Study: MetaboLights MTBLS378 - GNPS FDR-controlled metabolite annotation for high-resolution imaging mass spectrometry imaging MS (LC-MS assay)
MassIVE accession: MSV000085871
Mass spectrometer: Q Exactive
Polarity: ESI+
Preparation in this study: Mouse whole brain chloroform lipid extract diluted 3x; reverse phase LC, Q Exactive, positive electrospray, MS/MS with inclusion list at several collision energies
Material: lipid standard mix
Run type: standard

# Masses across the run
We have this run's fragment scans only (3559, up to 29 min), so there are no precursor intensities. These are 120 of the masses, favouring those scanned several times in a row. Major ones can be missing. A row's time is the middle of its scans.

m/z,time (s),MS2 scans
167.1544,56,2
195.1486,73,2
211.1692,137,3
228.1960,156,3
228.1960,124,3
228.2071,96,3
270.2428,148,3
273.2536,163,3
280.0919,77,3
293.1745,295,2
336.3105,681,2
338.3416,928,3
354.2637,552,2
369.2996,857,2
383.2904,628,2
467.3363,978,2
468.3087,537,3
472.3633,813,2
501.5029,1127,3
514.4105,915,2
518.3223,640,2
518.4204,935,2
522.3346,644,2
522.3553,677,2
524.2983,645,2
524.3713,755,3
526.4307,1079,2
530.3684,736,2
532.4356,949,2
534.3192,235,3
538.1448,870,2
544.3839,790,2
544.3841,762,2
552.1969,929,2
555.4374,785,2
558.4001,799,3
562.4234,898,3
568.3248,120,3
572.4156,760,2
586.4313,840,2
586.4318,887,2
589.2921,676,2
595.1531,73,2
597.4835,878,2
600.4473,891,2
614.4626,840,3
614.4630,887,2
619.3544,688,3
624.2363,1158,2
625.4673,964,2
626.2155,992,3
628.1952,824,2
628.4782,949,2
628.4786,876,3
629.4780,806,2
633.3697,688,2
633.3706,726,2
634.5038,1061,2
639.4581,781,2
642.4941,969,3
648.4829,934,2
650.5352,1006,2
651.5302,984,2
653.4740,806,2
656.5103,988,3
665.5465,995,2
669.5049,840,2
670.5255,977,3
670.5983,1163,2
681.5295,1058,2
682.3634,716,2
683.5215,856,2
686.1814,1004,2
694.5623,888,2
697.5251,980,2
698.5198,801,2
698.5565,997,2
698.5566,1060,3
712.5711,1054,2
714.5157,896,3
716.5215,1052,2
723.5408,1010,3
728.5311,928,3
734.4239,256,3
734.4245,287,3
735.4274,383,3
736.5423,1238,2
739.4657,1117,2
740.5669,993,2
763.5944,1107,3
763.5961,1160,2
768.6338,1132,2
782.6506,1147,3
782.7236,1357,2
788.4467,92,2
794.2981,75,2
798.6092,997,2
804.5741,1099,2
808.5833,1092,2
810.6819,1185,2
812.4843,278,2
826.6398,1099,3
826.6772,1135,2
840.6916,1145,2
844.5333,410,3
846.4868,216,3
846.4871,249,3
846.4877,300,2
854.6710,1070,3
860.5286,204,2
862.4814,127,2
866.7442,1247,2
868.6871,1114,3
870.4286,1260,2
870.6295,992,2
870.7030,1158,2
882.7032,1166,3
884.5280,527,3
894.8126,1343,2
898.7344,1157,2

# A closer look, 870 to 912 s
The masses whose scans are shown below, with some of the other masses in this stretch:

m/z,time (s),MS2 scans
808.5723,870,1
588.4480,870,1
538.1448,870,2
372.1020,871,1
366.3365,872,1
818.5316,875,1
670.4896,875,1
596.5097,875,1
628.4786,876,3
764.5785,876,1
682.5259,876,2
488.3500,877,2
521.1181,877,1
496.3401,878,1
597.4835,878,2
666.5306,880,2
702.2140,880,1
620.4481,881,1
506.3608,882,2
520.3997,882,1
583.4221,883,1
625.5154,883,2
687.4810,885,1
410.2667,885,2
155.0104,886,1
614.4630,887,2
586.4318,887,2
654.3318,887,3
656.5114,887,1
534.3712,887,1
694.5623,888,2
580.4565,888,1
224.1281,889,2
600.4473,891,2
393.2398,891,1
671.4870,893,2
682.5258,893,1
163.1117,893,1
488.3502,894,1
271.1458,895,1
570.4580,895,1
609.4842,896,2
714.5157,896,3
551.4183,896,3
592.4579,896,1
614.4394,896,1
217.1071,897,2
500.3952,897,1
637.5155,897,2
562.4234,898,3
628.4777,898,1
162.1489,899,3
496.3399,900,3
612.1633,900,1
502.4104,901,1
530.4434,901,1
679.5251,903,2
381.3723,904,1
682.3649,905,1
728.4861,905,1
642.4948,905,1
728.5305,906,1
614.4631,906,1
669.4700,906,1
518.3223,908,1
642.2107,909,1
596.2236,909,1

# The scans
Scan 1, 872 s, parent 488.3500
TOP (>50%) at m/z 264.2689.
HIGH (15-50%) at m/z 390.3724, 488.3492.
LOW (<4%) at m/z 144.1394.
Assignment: Probably CerP 26:1;O2, C26H52NO6P, as [M+H-H2O]+. Confidence 0.87.
Peak assignments: 488.3492 C26H51NO5P+ (precursor); 390.3724 C26H48NO+; 264.2689 C18H34N+

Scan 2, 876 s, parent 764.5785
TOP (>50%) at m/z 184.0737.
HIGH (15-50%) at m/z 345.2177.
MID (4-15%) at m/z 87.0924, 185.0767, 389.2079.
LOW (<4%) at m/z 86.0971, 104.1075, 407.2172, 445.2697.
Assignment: A weak lead: PS O-35:0, C41H82NO9P, [M+H]+. Confidence 0.61.

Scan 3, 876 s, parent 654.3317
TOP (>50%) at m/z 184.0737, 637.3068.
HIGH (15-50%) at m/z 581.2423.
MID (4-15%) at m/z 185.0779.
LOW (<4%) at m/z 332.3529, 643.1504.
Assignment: Ion formula probably C33H54NO8P2+. Confidence 0.62.
Peak assignments: 637.3068 C33H51O8P2+; 581.2423 C29H43O8P2+

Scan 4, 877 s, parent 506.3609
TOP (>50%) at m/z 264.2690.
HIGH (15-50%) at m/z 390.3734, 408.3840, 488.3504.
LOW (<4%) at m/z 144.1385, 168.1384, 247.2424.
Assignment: Probably CerP 26:1;O2, C26H52NO6P, as [M+H]+. Confidence 0.79.
Peak assignments: 488.3504 C26H51NO5P+; 408.3840 C26H50NO2+; 264.2690 C18H34N+

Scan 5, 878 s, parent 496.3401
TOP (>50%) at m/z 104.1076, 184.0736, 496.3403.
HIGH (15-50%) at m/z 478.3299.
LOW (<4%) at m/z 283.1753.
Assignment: LPC 16:0, C24H50NO7P, [M+H]+; lysophosphatidylcholine by its class-specific fragments. Branching and the place of the chain on the backbone are not determined.
Peak assignments: 496.3403 C24H51NO7P+ (precursor); 478.3299 C24H49NO6P+; 104.1076 C5H14NO+

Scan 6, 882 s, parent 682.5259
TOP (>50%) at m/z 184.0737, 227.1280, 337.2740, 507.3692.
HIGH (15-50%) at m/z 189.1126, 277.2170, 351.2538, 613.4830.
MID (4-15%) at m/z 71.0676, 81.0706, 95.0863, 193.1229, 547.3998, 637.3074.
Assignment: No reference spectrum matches. Formula: undetermined. Low-mass fragments fit 95.0863 C7H11+, 81.0706 C6H9+.

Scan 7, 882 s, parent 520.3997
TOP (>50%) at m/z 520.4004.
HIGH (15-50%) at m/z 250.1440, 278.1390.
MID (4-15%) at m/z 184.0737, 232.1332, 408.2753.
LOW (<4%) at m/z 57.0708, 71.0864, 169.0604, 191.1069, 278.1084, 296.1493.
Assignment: Level 4: C31H54NO5+.
Peak assignments: 520.4004 C31H54NO5+ (precursor); 408.2753 C23H38NO5+; 296.1493 C15H22NO5+; 278.1390 C15H20NO4+; 250.1440 C14H20NO3+; 232.1332 C14H18NO2+; 191.1069 C12H15O2+; 71.0864 C5H11+; 57.0708 C4H9+

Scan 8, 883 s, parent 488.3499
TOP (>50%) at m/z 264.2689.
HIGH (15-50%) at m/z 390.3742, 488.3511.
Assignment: Probably CerP 26:1;O2, C26H52NO6P, as [M+H-H2O]+. Confidence 0.87.
Peak assignments: 488.3511 C26H51NO5P+ (precursor); 390.3742 C26H48NO+; 264.2689 C18H34N+

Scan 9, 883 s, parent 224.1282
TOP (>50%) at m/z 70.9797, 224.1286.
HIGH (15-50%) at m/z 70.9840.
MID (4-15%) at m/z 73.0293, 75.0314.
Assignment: Ion formula probably C12H18NO3+.

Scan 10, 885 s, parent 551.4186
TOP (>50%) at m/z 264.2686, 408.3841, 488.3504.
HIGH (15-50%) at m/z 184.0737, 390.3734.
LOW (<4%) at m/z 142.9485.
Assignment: Ion formula probably C28H60N2O6P+. Confidence 0.67.
Peak assignments: 488.3504 C26H51NO5P+; 408.3841 C26H50NO2+; 390.3734 C26H48NO+; 264.2686 C18H34N+
Chance of each structure for C28H56NO6P [M+NH4]+: CCCCCCCCCCCCCC=CC(O)C(COP(=O)(O)OCC)NC(=O)CCCCCCC (in silico) 0.09; something else 0.91

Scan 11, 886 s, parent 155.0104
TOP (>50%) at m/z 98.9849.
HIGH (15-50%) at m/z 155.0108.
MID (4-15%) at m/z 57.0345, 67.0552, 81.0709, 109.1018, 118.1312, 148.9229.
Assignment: Composition C3H8O5P+; not identified further. Possibly formed in the source. Confidence 0.96.
Peak assignments: 155.0108 C3H8O5P+ (precursor); 98.9849 H4O4P+; 57.0345 C3H5O+

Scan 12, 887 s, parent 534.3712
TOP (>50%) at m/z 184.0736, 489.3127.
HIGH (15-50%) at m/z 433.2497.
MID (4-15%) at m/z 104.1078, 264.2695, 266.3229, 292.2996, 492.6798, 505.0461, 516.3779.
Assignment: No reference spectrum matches. Tentative formulas, best first: C31H53NO4P+, score 0.77. If right, neutral C31H52NO4P, [M+H]+. Assuming C31H53NO4P+: peaks explained: 489.3127 C29H46O4P+, 433.2497 C25H38O4P+, 292.2996 C20H38N+, 264.2695 C18H34N+, 104.1078 C5H14NO+.

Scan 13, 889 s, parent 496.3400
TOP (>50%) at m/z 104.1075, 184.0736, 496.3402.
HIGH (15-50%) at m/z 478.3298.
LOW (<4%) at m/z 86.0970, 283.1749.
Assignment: LPC 16:0, C24H50NO7P, [M+H]+; lysophosphatidylcholine by its class-specific fragments.
Peak assignments: 496.3402 C24H51NO7P+ (precursor); 478.3298 C24H49NO6P+; 104.1075 C5H14NO+

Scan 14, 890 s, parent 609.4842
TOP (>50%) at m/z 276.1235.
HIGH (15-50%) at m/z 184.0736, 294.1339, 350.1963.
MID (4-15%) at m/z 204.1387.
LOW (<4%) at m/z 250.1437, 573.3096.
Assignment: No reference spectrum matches. Tentative formulas, best first: C35H65N2O6+, score 0.43.

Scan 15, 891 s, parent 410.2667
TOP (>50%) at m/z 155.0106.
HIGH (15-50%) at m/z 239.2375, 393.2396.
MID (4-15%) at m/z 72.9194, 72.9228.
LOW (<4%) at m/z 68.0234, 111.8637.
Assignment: Ion formula probably C19H41NO6P+. This ion alone may not settle the call. Confidence 0.83.
Peak assignments: 393.2396 C19H38O6P+; 239.2375 C16H31O+; 155.0106 C3H8O5P+

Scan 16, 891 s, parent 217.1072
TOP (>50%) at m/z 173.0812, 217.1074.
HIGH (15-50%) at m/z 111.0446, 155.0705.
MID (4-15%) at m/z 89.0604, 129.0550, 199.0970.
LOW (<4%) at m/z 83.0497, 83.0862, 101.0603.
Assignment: Composition C10H17O5+; not identified further. Confidence 0.99.
Peak assignments: 217.1074 C10H17O5+ (precursor); 199.0970 C10H15O4+; 173.0812 C8H13O4+; 155.0705 C8H11O3+; 129.0550 C6H9O3+; 111.0446 C6H7O2+; 101.0603 C5H9O2+; 89.0604 C4H9O2+

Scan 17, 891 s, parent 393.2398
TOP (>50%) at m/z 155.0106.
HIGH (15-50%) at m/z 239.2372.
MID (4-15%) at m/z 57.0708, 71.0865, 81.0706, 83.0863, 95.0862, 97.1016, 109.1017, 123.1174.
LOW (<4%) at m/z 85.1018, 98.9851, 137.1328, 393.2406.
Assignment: Ion formula probably C19H38O6P+. Confidence 0.86. Likely class: Glycerophospholipids.
Peak assignments: 393.2406 C19H38O6P+ (precursor); 239.2372 C16H31O+; 155.0106 C3H8O5P+; 123.1174 C9H15+; 109.1017 C8H13+; 97.1016 C7H13+; 95.0862 C7H11+; 83.0863 C6H11+; 81.0706 C6H9+; 71.0865 C5H11+; 57.0708 C4H9+
Chance of each structure for C19H37O6P [M+H]+: CPA(16:0/0:0), CCCCCCCCCCCCCCCC(=O)OCC1COP(=O)(O)O1 0.27; something else 0.73

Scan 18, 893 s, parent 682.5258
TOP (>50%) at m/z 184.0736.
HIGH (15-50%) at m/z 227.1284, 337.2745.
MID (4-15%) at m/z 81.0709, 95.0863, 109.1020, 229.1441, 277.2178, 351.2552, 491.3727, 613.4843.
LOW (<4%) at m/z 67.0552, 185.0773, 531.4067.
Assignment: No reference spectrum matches. Formula: undetermined. Low-mass fragments fit 109.1020 C8H13+, 95.0863 C7H11+.

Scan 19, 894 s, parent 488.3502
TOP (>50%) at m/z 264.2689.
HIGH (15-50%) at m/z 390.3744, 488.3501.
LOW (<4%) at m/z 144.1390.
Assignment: Probably CerP 26:1;O2, C26H52NO6P, as [M+H-H2O]+. Confidence 0.87.
Peak assignments: 488.3501 C26H51NO5P+ (precursor); 390.3744 C26H48NO+; 264.2689 C18H34N+

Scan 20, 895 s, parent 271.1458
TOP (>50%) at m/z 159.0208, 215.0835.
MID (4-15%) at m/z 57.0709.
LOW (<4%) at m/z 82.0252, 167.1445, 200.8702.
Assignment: C14H24O3P+; most likely C14H23O3P as [M+H]+. No structure assigned. Confidence 0.86.
Peak assignments: 215.0835 C10H16O3P+; 159.0208 C6H8O3P+; 57.0709 C4H9+
Chance of each structure for C14H23O3P [M+H]+: (2,4-ditert-butylphenyl) dihydrogen phosphite, CC(C)(C)c1ccc(OP(O)O)c(C(C)(C)C)c1 0.19; something else 0.81

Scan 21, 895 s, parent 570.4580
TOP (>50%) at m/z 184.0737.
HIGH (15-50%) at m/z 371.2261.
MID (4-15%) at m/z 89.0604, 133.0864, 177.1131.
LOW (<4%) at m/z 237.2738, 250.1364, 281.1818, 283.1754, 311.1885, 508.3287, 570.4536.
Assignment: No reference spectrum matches. Formula: undetermined. Low-mass fragments fit 133.0864 C6H13O3+, 89.0604 C4H9O2+.

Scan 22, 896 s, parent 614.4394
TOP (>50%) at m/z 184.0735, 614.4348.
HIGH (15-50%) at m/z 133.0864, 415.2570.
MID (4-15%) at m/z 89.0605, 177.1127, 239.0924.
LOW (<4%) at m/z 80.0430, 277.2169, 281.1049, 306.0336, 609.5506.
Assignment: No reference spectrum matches. Formula: undetermined. Low-mass fragments fit 133.0864 C6H13O3+, 89.0605 C4H9O2+. Often a marker: 133.0864 (polyethylene glycol unit); isomers are possible.

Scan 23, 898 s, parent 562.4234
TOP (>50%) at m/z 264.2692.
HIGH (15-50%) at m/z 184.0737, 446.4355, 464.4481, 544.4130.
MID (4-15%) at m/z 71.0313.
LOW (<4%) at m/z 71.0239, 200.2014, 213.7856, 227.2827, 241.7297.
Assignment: A weak lead: CerP 30:1;O2, C30H60NO6P, [M+H]+. Confidence 0.54.
Peak assignments: 544.4130 C30H59NO5P+; 464.4481 C30H58NO2+; 264.2692 C18H34N+

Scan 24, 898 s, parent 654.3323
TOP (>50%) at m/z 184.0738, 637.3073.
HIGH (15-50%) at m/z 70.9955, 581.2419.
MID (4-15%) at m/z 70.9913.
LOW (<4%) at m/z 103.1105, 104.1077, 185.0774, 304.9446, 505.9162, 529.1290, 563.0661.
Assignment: Ion formula probably C33H54NO8P2+. Confidence 0.62.
Peak assignments: 637.3073 C33H51O8P2+; 581.2419 C29H43O8P2+

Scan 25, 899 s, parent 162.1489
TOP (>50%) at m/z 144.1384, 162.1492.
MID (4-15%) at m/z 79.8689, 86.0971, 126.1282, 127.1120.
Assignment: Composition C8H20NO2+; not identified further. Confidence 0.99.
Peak assignments: 162.1492 C8H20NO2+ (precursor); 144.1384 C8H18NO+; 127.1120 C8H15O+; 126.1282 C8H16N+; 86.0971 C5H12N+

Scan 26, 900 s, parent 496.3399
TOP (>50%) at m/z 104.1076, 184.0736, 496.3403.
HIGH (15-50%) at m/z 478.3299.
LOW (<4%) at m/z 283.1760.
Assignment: lysophosphatidylcholine; LPC 16:0; C24H50NO7P; [M+H]+.
Peak assignments: 496.3403 C24H51NO7P+ (precursor); 478.3299 C24H49NO6P+; 104.1076 C5H14NO+

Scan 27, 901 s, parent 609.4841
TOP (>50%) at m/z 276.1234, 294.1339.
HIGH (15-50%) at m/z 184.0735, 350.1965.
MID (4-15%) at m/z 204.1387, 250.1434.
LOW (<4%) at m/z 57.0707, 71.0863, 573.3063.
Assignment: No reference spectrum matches. Tentative formulas, best first: C35H65N2O6+, score 0.57. Assuming C35H65N2O6+: peaks explained: 294.1339 C15H20NO5+, 276.1234 C15H18NO4+, 250.1434 C14H20NO3+, 204.1387 C13H18NO+.

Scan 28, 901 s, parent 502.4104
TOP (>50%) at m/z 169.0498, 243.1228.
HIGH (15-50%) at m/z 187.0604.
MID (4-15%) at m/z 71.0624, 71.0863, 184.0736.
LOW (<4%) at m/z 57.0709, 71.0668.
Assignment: C28H56NO6+; most likely C28H52O6 as [M+NH4]+. No structure assigned. Confidence 0.93.
Peak assignments: 243.1228 C12H19O5+; 187.0604 C8H11O5+; 169.0498 C8H9O4+; 71.0863 C5H11+

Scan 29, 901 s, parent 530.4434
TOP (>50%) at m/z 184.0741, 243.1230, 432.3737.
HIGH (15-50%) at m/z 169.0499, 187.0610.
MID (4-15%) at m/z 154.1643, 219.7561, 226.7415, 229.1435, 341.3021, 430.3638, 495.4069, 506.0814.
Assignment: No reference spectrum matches. Formula: undetermined. Precursor loses H2O + NH3 to 495.4069. Low-mass fragments fit 169.0499 C8H9O4+.

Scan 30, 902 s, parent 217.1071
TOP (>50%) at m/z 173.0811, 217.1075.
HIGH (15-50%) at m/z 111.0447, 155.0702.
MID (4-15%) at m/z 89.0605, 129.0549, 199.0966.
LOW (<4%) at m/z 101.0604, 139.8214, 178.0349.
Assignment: [M+H]+ of C10H16O5; best candidate, uncertain: Lactone G (AA-DEG), O=C1CCCCC(=O)OCCOCCO1. A better scan would help confirm this. Confidence 0.58.
Peak assignments: 217.1075 C10H17O5+ (precursor); 199.0966 C10H15O4+; 173.0811 C8H13O4+; 155.0702 C8H11O3+; 129.0549 C6H9O3+; 111.0447 C6H7O2+; 89.0605 C4H9O2+
Chance of each structure for C10H16O5 [M+H]+: Lactone G (AA-DEG), O=C1CCCCC(=O)OCCOCCO1 0.58; something else 0.42

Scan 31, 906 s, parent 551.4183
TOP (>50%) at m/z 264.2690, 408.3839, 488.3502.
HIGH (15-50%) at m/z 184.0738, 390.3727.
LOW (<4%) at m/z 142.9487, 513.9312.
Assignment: Ion formula probably C28H60N2O6P+. Confidence 0.67.
Peak assignments: 488.3502 C26H51NO5P+; 408.3839 C26H50NO2+; 390.3727 C26H48NO+; 264.2690 C18H34N+
Chance of each structure for C28H56NO6P [M+NH4]+: CCCCCCCCCCCCCC=CC(O)C(COP(=O)(O)OCC)NC(=O)CCCCCCC (in silico) 0.09; something else 0.91

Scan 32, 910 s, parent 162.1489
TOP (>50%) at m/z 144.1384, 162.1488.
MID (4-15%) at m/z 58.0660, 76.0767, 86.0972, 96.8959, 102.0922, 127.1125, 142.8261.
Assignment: Composition C8H20NO2+; not identified further. Confidence 0.99.
Peak assignments: 162.1488 C8H20NO2+ (precursor); 144.1384 C8H18NO+; 127.1125 C8H15O+; 102.0922 C5H12NO+; 86.0972 C5H12N+; 76.0767 C3H10NO+; 58.0660 C3H8N+

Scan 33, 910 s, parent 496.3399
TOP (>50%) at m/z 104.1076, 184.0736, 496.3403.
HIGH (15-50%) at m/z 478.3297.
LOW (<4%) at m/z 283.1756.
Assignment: Lipid: LPC 16:0 (C24H50NO7P, [M+H]+).
Peak assignments: 496.3403 C24H51NO7P+ (precursor); 478.3297 C24H49NO6P+; 104.1076 C5H14NO+

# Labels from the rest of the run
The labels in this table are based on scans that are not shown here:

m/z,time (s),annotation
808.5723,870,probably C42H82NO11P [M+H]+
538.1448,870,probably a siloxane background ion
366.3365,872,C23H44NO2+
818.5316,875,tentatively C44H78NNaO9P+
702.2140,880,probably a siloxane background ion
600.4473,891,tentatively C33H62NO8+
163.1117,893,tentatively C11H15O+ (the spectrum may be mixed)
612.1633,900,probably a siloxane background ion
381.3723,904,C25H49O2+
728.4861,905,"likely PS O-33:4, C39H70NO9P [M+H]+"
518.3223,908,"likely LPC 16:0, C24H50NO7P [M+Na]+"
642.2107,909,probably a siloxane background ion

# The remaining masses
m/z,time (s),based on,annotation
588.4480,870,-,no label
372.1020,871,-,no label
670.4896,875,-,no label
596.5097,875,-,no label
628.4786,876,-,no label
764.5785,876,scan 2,"tentatively PS O-35:0, C41H82NO9P [M+H]+"
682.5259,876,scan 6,no label
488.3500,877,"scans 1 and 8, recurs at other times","likely CerP 26:1;O2, C26H52NO6P [M+H-H2O]+, often an added standard (perhaps background, or a peak's tail)"
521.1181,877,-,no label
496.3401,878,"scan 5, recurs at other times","LPC 16:0, C24H50NO7P [M+H]+ (perhaps background, or a peak's tail)"
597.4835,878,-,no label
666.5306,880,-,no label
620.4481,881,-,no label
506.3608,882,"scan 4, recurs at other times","likely CerP 26:1;O2, C26H52NO6P [M+H]+, often an added standard (perhaps background, or a peak's tail)"
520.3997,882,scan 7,C31H54NO5+
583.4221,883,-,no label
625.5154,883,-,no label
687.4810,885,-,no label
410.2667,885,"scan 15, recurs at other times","tentatively C19H41NO6P+ (perhaps background, or a peak's tail)"
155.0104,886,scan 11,probably C3H8O5P+
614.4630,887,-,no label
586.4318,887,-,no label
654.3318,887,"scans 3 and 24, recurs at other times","tentatively C33H54NO8P2+ (perhaps background, or a peak's tail)"
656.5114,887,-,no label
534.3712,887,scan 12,no label
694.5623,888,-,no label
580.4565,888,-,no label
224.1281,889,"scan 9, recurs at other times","tentatively C12H18NO3+ (perhaps background, or a peak's tail)"
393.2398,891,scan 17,tentatively C19H38O6P+
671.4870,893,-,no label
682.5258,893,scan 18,no label
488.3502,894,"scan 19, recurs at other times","likely CerP 26:1;O2, C26H52NO6P [M+H-H2O]+, often an added standard (perhaps background, or a peak's tail)"
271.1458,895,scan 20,probably C14H23O3P [M+H]+
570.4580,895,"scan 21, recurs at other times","no label (perhaps background, or a peak's tail)"
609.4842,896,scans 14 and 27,no label
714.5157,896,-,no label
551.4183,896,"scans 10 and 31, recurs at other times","tentatively C28H60N2O6P+ (perhaps background, or a peak's tail)"
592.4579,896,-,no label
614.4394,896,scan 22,no label
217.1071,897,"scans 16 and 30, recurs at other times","tentatively Lactone G (AA-DEG), C10H16O5 [M+H]+, usually a lab contaminant (perhaps background, or a peak's tail)"
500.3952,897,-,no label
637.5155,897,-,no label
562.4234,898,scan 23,"tentatively CerP 30:1;O2, C30H60NO6P [M+H]+, often an added standard"
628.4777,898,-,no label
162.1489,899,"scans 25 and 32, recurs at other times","C8H20NO2+ (perhaps background, or a peak's tail)"
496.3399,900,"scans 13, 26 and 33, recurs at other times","LPC 16:0, C24H50NO7P [M+H]+ (perhaps background, or a peak's tail)"
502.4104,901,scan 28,probably C28H52O6 [M+NH4]+
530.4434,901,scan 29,no label
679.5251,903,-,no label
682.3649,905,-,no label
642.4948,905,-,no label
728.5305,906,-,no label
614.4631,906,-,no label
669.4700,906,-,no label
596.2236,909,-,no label